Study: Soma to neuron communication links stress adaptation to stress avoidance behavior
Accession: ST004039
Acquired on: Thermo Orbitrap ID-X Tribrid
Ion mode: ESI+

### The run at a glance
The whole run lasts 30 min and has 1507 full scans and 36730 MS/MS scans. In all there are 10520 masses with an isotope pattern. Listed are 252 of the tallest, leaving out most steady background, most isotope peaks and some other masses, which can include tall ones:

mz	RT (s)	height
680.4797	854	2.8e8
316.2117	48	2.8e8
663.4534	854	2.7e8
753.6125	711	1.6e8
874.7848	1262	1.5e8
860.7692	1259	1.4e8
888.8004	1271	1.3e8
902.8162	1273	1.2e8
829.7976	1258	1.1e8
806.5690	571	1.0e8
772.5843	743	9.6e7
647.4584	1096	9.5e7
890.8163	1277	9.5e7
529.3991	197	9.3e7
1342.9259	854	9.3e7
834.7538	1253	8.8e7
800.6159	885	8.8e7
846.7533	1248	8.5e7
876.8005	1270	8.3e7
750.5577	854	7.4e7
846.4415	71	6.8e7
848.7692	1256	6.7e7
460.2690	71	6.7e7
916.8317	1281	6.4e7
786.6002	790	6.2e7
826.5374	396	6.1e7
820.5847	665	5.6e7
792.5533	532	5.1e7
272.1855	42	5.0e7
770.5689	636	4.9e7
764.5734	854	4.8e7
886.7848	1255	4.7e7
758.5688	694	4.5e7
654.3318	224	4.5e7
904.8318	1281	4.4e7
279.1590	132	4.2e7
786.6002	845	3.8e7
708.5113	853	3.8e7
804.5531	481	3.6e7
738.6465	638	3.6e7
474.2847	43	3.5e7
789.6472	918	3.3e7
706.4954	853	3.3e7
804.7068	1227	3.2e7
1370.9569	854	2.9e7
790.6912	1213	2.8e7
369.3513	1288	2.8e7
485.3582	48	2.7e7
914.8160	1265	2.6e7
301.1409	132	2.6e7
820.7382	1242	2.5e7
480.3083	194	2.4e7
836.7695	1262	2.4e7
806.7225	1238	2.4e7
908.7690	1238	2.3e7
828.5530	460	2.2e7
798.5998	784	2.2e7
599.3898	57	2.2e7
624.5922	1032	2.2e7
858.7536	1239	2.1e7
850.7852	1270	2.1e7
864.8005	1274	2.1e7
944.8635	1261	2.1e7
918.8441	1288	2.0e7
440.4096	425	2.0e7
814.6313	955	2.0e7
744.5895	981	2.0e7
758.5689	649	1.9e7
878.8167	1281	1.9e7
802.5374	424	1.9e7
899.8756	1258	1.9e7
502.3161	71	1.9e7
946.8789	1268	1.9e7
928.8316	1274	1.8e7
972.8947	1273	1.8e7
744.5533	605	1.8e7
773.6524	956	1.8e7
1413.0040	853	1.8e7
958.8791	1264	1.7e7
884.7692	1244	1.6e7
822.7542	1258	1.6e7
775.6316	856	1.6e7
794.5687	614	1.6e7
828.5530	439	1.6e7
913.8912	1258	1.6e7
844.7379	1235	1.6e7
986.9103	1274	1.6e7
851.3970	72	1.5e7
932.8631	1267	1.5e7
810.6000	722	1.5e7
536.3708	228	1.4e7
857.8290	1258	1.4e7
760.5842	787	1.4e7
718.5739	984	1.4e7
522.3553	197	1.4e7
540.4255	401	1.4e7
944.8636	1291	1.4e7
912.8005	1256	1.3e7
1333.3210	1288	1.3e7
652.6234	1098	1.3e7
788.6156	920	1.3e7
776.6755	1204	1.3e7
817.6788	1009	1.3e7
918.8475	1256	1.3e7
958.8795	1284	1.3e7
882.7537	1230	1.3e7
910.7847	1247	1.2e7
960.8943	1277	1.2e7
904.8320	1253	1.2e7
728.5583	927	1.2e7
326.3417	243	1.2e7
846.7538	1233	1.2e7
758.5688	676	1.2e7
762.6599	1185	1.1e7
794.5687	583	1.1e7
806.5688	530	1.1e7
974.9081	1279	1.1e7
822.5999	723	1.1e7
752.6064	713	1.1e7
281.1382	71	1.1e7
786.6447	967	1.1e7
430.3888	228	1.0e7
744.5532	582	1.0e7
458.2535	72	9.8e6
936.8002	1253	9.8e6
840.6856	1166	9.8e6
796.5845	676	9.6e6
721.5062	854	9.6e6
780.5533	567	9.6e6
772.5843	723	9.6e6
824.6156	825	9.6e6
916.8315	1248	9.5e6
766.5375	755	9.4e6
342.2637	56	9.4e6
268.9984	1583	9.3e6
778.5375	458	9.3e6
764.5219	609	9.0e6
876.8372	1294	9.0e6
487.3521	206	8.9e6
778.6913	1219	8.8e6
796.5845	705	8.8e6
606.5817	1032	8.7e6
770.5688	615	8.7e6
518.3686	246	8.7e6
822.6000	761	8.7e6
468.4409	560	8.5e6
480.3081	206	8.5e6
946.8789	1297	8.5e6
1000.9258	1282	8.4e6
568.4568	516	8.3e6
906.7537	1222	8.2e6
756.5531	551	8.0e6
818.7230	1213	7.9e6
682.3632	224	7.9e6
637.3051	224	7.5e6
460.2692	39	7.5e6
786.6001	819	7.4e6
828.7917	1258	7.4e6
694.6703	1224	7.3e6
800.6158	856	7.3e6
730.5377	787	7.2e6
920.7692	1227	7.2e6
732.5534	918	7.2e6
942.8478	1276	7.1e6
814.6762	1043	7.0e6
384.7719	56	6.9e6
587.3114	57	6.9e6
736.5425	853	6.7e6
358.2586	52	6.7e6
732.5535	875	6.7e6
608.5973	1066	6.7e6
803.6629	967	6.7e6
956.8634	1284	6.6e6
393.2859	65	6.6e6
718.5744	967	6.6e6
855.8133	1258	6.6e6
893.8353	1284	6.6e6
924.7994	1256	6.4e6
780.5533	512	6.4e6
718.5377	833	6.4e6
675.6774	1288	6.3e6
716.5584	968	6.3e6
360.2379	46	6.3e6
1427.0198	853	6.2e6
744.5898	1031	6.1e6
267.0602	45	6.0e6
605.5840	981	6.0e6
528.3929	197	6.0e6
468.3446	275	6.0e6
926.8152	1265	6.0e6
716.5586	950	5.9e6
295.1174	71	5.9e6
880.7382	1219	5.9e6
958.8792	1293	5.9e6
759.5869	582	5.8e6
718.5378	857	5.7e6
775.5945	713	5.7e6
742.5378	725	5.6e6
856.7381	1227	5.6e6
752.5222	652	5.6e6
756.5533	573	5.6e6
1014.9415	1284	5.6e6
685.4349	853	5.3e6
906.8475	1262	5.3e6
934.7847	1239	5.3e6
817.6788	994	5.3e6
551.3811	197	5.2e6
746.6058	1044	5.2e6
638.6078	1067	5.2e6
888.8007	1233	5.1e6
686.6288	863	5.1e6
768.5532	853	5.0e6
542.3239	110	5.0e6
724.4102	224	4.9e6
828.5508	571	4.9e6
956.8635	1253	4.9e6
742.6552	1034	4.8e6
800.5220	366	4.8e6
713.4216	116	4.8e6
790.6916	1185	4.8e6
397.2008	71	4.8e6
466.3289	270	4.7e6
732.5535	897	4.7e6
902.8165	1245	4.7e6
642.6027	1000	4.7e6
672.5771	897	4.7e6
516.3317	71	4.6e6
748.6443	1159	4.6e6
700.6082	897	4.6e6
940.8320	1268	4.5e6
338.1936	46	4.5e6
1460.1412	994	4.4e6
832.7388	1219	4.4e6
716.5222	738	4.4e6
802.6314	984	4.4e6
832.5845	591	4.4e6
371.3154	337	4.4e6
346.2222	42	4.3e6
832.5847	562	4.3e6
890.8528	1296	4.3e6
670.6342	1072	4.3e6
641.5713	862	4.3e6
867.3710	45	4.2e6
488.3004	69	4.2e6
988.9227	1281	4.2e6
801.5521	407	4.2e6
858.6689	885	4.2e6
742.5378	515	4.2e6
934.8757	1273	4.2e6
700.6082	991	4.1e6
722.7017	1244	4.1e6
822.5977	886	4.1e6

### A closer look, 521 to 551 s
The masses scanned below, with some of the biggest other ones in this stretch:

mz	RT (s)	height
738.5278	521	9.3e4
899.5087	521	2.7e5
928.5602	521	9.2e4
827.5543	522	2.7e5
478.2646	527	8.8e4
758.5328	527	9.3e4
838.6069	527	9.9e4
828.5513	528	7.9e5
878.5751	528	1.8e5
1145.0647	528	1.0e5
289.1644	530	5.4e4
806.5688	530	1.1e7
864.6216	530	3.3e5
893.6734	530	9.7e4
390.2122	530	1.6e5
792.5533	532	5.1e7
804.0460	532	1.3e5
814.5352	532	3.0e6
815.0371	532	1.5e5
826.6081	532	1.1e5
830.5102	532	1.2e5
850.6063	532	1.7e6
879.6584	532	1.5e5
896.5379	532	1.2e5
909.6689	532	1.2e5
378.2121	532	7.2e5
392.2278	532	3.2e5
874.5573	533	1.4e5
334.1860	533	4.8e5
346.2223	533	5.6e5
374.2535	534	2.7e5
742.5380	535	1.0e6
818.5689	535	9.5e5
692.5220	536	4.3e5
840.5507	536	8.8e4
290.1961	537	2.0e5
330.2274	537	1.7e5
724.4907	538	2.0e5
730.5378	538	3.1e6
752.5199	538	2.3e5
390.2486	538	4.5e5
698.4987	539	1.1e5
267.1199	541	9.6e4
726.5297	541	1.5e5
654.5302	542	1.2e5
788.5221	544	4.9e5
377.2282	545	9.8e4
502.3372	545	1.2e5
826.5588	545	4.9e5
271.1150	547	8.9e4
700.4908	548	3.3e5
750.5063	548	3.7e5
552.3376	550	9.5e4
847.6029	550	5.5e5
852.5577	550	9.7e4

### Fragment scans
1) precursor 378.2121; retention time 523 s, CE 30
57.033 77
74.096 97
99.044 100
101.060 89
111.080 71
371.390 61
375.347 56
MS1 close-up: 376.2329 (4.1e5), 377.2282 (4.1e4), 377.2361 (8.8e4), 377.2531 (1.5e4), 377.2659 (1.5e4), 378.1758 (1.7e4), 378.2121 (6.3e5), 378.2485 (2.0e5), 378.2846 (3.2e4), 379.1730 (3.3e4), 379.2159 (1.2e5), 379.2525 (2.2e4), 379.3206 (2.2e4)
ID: Best ion formula, uncertain: C17H32NO8+. (p = 0.71).
Ranked candidates: C(OCC(COCC1CO1)(COCC1CO1)COCC1CO1)C1CO1 as [M+NH4]+ 0.08; CCOC(=O)CCOCC(N)(COCCC=O)COCCC(=O)OCC as [M+H]+ 0.04; other 0.88
Fragment ions: 57.033 C3H5O+; 74.096 C4H12N+; 99.044 C5H7O2+; 101.060 C5H9O2+; 111.080 C7H11O+

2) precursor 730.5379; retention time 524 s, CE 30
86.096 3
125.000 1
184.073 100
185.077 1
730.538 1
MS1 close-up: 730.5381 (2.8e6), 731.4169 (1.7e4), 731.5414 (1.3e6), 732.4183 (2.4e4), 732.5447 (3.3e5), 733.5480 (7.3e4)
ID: Ion formula C40H77NO8P+; adduct and structure open. (p = 1.00). Likely class: Glycerophospholipids.
Fragment ions: 184.073 C5H15NO4P+; 730.538 precursor

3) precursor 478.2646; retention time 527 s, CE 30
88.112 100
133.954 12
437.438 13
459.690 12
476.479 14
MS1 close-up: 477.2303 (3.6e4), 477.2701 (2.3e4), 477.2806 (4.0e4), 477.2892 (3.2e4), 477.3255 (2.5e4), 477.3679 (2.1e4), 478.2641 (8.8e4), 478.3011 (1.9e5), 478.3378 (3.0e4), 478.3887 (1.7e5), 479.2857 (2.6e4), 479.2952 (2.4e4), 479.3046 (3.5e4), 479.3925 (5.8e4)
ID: Fragments with one fitting formula: 88.112 C5H14N+. No formula scored well. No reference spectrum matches. The spectrum may be mixed.

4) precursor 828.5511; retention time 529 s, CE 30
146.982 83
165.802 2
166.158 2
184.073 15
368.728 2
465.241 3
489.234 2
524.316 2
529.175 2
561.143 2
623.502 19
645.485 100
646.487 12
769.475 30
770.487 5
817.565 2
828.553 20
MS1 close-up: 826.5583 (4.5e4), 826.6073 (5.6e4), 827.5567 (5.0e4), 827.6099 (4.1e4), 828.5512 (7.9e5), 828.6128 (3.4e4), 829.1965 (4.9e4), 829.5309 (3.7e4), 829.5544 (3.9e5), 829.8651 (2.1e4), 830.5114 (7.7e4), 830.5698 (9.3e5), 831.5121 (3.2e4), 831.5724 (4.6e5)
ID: C46H80NNaO8P+; most likely C46H80NO8P as [M+Na]+. No structure assigned. (p = 0.97).
Fragment ions: 146.982 C2H5NaO4P+; 623.502 C41H67O4+; 769.475 C43H71NaO8P+ (loss of C3H9N); 828.553 precursor

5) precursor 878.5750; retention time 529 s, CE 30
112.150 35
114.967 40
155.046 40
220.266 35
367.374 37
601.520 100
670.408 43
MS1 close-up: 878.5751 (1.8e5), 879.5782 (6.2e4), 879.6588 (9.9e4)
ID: Lipid: PI 36:3 (C45H81O13P, [M+NH4]+).
Fragment ions: 155.046 C4H12O4P+; 601.520 C39H69O4+

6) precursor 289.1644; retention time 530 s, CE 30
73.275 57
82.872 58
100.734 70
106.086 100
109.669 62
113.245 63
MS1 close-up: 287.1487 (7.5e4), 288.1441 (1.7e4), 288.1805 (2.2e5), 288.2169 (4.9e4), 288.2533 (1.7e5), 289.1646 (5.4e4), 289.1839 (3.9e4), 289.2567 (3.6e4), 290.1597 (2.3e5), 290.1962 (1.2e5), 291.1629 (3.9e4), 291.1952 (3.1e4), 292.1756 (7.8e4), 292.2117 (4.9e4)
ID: Best ion formula, uncertain: C14H25O6+. Another ion of the same compound would help confirm this. Much of the strong signal is not assigned to this ion. The spectrum may be mixed.

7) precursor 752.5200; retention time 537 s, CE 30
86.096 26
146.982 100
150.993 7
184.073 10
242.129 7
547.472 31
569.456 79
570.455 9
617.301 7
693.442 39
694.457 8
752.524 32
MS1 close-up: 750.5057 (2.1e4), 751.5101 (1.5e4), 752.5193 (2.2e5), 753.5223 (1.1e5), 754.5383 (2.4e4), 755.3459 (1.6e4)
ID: C40H76NNaO8P+; most likely C40H76NO8P as [M+Na]+. No structure assigned. (p = 0.82).
Fragment ions: 86.096 C5H12N+; 146.982 C2H5NaO4P+; 547.472 C35H63O4+; 569.456 C37H61O4+; 752.524 precursor

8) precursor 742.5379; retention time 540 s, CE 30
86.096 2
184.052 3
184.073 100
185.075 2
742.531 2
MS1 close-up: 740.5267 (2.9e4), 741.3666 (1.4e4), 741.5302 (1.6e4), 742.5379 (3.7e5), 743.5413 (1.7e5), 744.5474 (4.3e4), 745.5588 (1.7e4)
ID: Best ion formula, uncertain: C41H77NO8P+.
Fragment ions: 184.073 C5H15NO4P+; 742.531 precursor

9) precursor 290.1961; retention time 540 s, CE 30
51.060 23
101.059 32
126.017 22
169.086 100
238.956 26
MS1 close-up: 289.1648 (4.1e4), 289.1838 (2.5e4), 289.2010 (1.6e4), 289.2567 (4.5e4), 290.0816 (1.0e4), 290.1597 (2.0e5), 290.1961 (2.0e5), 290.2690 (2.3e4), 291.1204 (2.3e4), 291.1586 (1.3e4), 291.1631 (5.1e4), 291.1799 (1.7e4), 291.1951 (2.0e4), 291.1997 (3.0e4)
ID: Best ion formula, uncertain: C14H28NO5+. A better scan would help confirm this. Much of the strong signal is not assigned to this ion. The spectrum may be mixed.

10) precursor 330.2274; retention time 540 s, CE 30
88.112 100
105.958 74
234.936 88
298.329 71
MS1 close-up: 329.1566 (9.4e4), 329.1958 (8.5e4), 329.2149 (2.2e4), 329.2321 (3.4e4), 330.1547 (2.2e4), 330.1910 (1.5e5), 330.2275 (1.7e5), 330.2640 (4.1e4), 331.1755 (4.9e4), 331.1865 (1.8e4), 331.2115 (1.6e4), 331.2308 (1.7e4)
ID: Best ion formula, uncertain: C17H32NO5+. Much of the strong signal is not assigned to this ion. The spectrum may be mixed.

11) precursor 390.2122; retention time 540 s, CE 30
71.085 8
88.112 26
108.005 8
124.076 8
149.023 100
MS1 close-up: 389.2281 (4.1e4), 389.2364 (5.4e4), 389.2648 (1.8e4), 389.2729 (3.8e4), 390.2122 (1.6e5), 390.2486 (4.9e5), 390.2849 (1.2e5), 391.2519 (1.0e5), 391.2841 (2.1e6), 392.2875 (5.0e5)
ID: Fragments with one fitting formula: 124.076 C7H10NO+, 88.112 C5H14N+, 71.085 C5H11+. No formula scored well. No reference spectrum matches. The spectrum may be mixed.

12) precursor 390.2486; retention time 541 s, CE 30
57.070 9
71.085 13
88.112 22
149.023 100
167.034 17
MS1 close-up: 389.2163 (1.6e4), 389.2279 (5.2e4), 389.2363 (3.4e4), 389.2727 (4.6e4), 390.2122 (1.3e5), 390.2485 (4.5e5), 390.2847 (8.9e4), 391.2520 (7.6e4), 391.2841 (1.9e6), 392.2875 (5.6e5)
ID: Fragments with one fitting formula: 88.112 C5H14N+, 71.085 C5H11+, 57.070 C4H9+. No formula scored well. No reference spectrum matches.

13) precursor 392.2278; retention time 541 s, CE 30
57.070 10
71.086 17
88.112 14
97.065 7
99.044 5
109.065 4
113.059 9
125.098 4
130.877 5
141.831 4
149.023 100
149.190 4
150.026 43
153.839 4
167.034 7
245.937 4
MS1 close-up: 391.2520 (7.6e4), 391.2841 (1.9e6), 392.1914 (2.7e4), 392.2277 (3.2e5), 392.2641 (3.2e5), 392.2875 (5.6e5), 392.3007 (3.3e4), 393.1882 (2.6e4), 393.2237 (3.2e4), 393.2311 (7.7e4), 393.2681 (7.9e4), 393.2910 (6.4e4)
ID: Best ion formula, uncertain: C18H34NO8+. This spectrum alone may not be enough to confirm it. (p = 0.72) The spectrum may be mixed.
Fragment ions: 57.070 C4H9+; 71.086 C5H11+; 97.065 C6H9O+; 99.044 C5H7O2+; 109.065 C7H9O+; 113.059 C6H9O2+; 149.023 C8H5O3+; 167.034 C8H7O4+

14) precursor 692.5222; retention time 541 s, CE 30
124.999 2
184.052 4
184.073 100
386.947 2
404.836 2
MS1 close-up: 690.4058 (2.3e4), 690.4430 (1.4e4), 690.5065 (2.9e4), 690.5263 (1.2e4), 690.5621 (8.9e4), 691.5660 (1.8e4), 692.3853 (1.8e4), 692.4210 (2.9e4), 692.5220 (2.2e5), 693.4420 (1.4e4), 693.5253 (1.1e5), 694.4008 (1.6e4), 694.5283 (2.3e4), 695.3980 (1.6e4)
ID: [M+H]+ of PC 29:0, C37H74NO8P (rule-based lipid annotation). Only the total of carbons and double bonds is known.
Fragment ions: 184.073 C5H15NO4P+

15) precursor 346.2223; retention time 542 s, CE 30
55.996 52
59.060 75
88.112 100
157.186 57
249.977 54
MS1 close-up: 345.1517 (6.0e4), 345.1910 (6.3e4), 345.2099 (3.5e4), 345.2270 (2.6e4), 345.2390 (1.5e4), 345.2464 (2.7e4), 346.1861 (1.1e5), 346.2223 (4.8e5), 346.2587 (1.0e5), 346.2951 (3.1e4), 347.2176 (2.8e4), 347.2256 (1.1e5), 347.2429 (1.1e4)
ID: Best ion formula, uncertain: C17H32NO6+. A better scan would help confirm this. Much of the strong signal is not assigned to this ion.

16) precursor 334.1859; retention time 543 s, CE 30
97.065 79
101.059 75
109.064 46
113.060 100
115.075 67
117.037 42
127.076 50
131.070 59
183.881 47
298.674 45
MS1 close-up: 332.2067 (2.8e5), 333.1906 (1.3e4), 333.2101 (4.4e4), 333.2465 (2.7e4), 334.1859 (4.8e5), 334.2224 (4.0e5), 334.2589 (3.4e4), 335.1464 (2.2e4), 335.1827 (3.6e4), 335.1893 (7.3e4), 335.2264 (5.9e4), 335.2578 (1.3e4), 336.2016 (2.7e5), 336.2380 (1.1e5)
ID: C15H28NO7+; most likely C15H24O7 as [M+NH4]+. No structure assigned. (p = 0.76).
Fragment ions: 97.065 C6H9O+; 101.059 C5H9O2+; 109.064 C7H9O+; 113.060 C6H9O2+; 115.075 C6H11O2+; 127.076 C7H11O2+; 131.070 C6H11O3+

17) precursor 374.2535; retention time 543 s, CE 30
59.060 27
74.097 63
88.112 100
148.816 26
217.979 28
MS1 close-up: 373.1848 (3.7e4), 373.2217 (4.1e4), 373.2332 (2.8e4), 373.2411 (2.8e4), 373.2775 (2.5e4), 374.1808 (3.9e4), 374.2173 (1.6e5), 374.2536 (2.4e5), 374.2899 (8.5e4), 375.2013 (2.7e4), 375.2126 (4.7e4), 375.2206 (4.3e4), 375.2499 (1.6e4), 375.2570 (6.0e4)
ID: Best ion formula, uncertain: C19H36NO6+. A better scan would help confirm this. (p = 0.85) The spectrum may be mixed.
Fragment ions: 74.097 C4H12N+; 88.112 C5H14N+

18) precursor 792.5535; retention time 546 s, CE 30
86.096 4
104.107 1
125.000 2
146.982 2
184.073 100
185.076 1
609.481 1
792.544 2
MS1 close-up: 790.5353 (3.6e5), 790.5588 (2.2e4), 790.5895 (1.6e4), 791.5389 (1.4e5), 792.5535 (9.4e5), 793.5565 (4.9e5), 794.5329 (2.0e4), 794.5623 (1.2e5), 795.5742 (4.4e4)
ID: Ion formula C45H79NO8P+; adduct and structure open. (p = 0.99).
Fragment ions: 184.073 C5H15NO4P+; 792.544 precursor

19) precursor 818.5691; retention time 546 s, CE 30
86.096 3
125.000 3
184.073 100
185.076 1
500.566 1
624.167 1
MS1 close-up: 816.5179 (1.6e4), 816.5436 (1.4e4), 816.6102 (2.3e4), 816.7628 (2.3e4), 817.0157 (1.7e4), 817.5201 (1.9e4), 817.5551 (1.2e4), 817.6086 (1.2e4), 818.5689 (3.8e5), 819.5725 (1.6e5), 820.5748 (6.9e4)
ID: Ion formula C47H81NO8P+; adduct and structure open. (p = 0.94). Likely class: Glycerophospholipids.
Fragment ions: 184.073 C5H15NO4P+

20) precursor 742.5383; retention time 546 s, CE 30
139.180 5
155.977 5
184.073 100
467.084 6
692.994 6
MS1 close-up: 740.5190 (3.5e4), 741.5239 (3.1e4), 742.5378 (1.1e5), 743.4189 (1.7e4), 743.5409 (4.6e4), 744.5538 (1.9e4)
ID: Ion formula C41H77NO8P+; adduct and structure open. (p = 0.91).
Fragment ions: 184.073 C5H15NO4P+

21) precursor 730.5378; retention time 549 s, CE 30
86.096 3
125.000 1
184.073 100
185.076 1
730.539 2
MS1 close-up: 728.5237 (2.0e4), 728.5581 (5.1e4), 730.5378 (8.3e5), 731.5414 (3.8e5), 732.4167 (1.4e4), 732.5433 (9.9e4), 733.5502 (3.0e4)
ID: Ion formula C40H77NO8P+; adduct and structure open. (p = 1.00). Likely class: Glycerophospholipids.
Fragment ions: 184.073 C5H15NO4P+; 730.539 precursor

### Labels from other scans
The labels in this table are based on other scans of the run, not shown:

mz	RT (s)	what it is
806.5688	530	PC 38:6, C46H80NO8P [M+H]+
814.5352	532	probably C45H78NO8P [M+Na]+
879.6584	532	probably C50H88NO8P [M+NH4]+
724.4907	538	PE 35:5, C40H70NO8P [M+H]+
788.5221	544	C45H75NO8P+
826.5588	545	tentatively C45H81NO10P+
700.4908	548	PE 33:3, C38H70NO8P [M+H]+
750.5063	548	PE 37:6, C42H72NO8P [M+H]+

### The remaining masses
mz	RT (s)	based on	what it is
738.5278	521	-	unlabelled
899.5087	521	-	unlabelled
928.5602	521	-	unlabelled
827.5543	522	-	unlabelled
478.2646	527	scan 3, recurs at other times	unlabelled (perhaps background, or a peak's tail)
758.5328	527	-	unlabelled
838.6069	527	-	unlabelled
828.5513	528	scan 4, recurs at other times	probably C46H80NO8P [M+Na]+ (perhaps background, or a peak's tail)
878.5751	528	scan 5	PI 36:3, C45H81O13P [M+NH4]+
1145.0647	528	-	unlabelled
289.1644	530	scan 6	tentatively C14H25O6+ (the spectrum may be mixed)
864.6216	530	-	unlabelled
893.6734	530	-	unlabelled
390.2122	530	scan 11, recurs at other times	unlabelled (perhaps background, or a peak's tail)
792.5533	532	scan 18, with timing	probably [M+H]+ of the molecule that gives 814.5352 (C45H78NO8P)
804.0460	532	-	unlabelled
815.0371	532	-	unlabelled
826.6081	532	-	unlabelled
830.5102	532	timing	probably [M+K]+ of the molecule that gives 814.5352 (C45H78NO8P)
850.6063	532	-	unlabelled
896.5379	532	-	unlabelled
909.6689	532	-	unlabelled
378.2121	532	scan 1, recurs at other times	tentatively C17H32NO8+ (perhaps background, or a peak's tail)
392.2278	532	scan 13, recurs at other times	tentatively C18H34NO8+ (the spectrum may be mixed) (perhaps background, or a peak's tail)
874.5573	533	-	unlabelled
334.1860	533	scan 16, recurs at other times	probably C15H24O7 [M+NH4]+ (perhaps background, or a peak's tail)
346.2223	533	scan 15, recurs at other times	tentatively C17H32NO6+ (the spectrum may be mixed) (perhaps background, or a peak's tail)
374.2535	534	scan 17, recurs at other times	tentatively C19H36NO6+ (the spectrum may be mixed) (perhaps background, or a peak's tail)
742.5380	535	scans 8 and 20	tentatively C41H77NO8P+
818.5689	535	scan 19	C47H81NO8P+
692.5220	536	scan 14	PC 29:0, C37H74NO8P [M+H]+
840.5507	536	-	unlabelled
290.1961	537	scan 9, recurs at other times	tentatively C14H28NO5+ (the spectrum may be mixed) (perhaps background, or a peak's tail)
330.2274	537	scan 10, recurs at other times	tentatively C17H32NO5+ (the spectrum may be mixed) (perhaps background, or a peak's tail)
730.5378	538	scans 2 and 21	C40H77NO8P+
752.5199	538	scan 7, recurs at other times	probably C40H76NO8P [M+Na]+ (perhaps background, or a peak's tail)
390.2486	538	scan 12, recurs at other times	unlabelled (perhaps background, or a peak's tail)
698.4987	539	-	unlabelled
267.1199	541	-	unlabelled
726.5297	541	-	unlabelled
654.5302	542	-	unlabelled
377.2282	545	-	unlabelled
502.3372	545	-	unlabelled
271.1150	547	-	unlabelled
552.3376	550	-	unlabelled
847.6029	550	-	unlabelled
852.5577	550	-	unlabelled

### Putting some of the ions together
- At 532 s, 3 masses probably come from one molecule, C45H78NO8P: 814.5352 [M+Na]+, 792.5533 [M+H]+ and 830.5102 [M+K]+.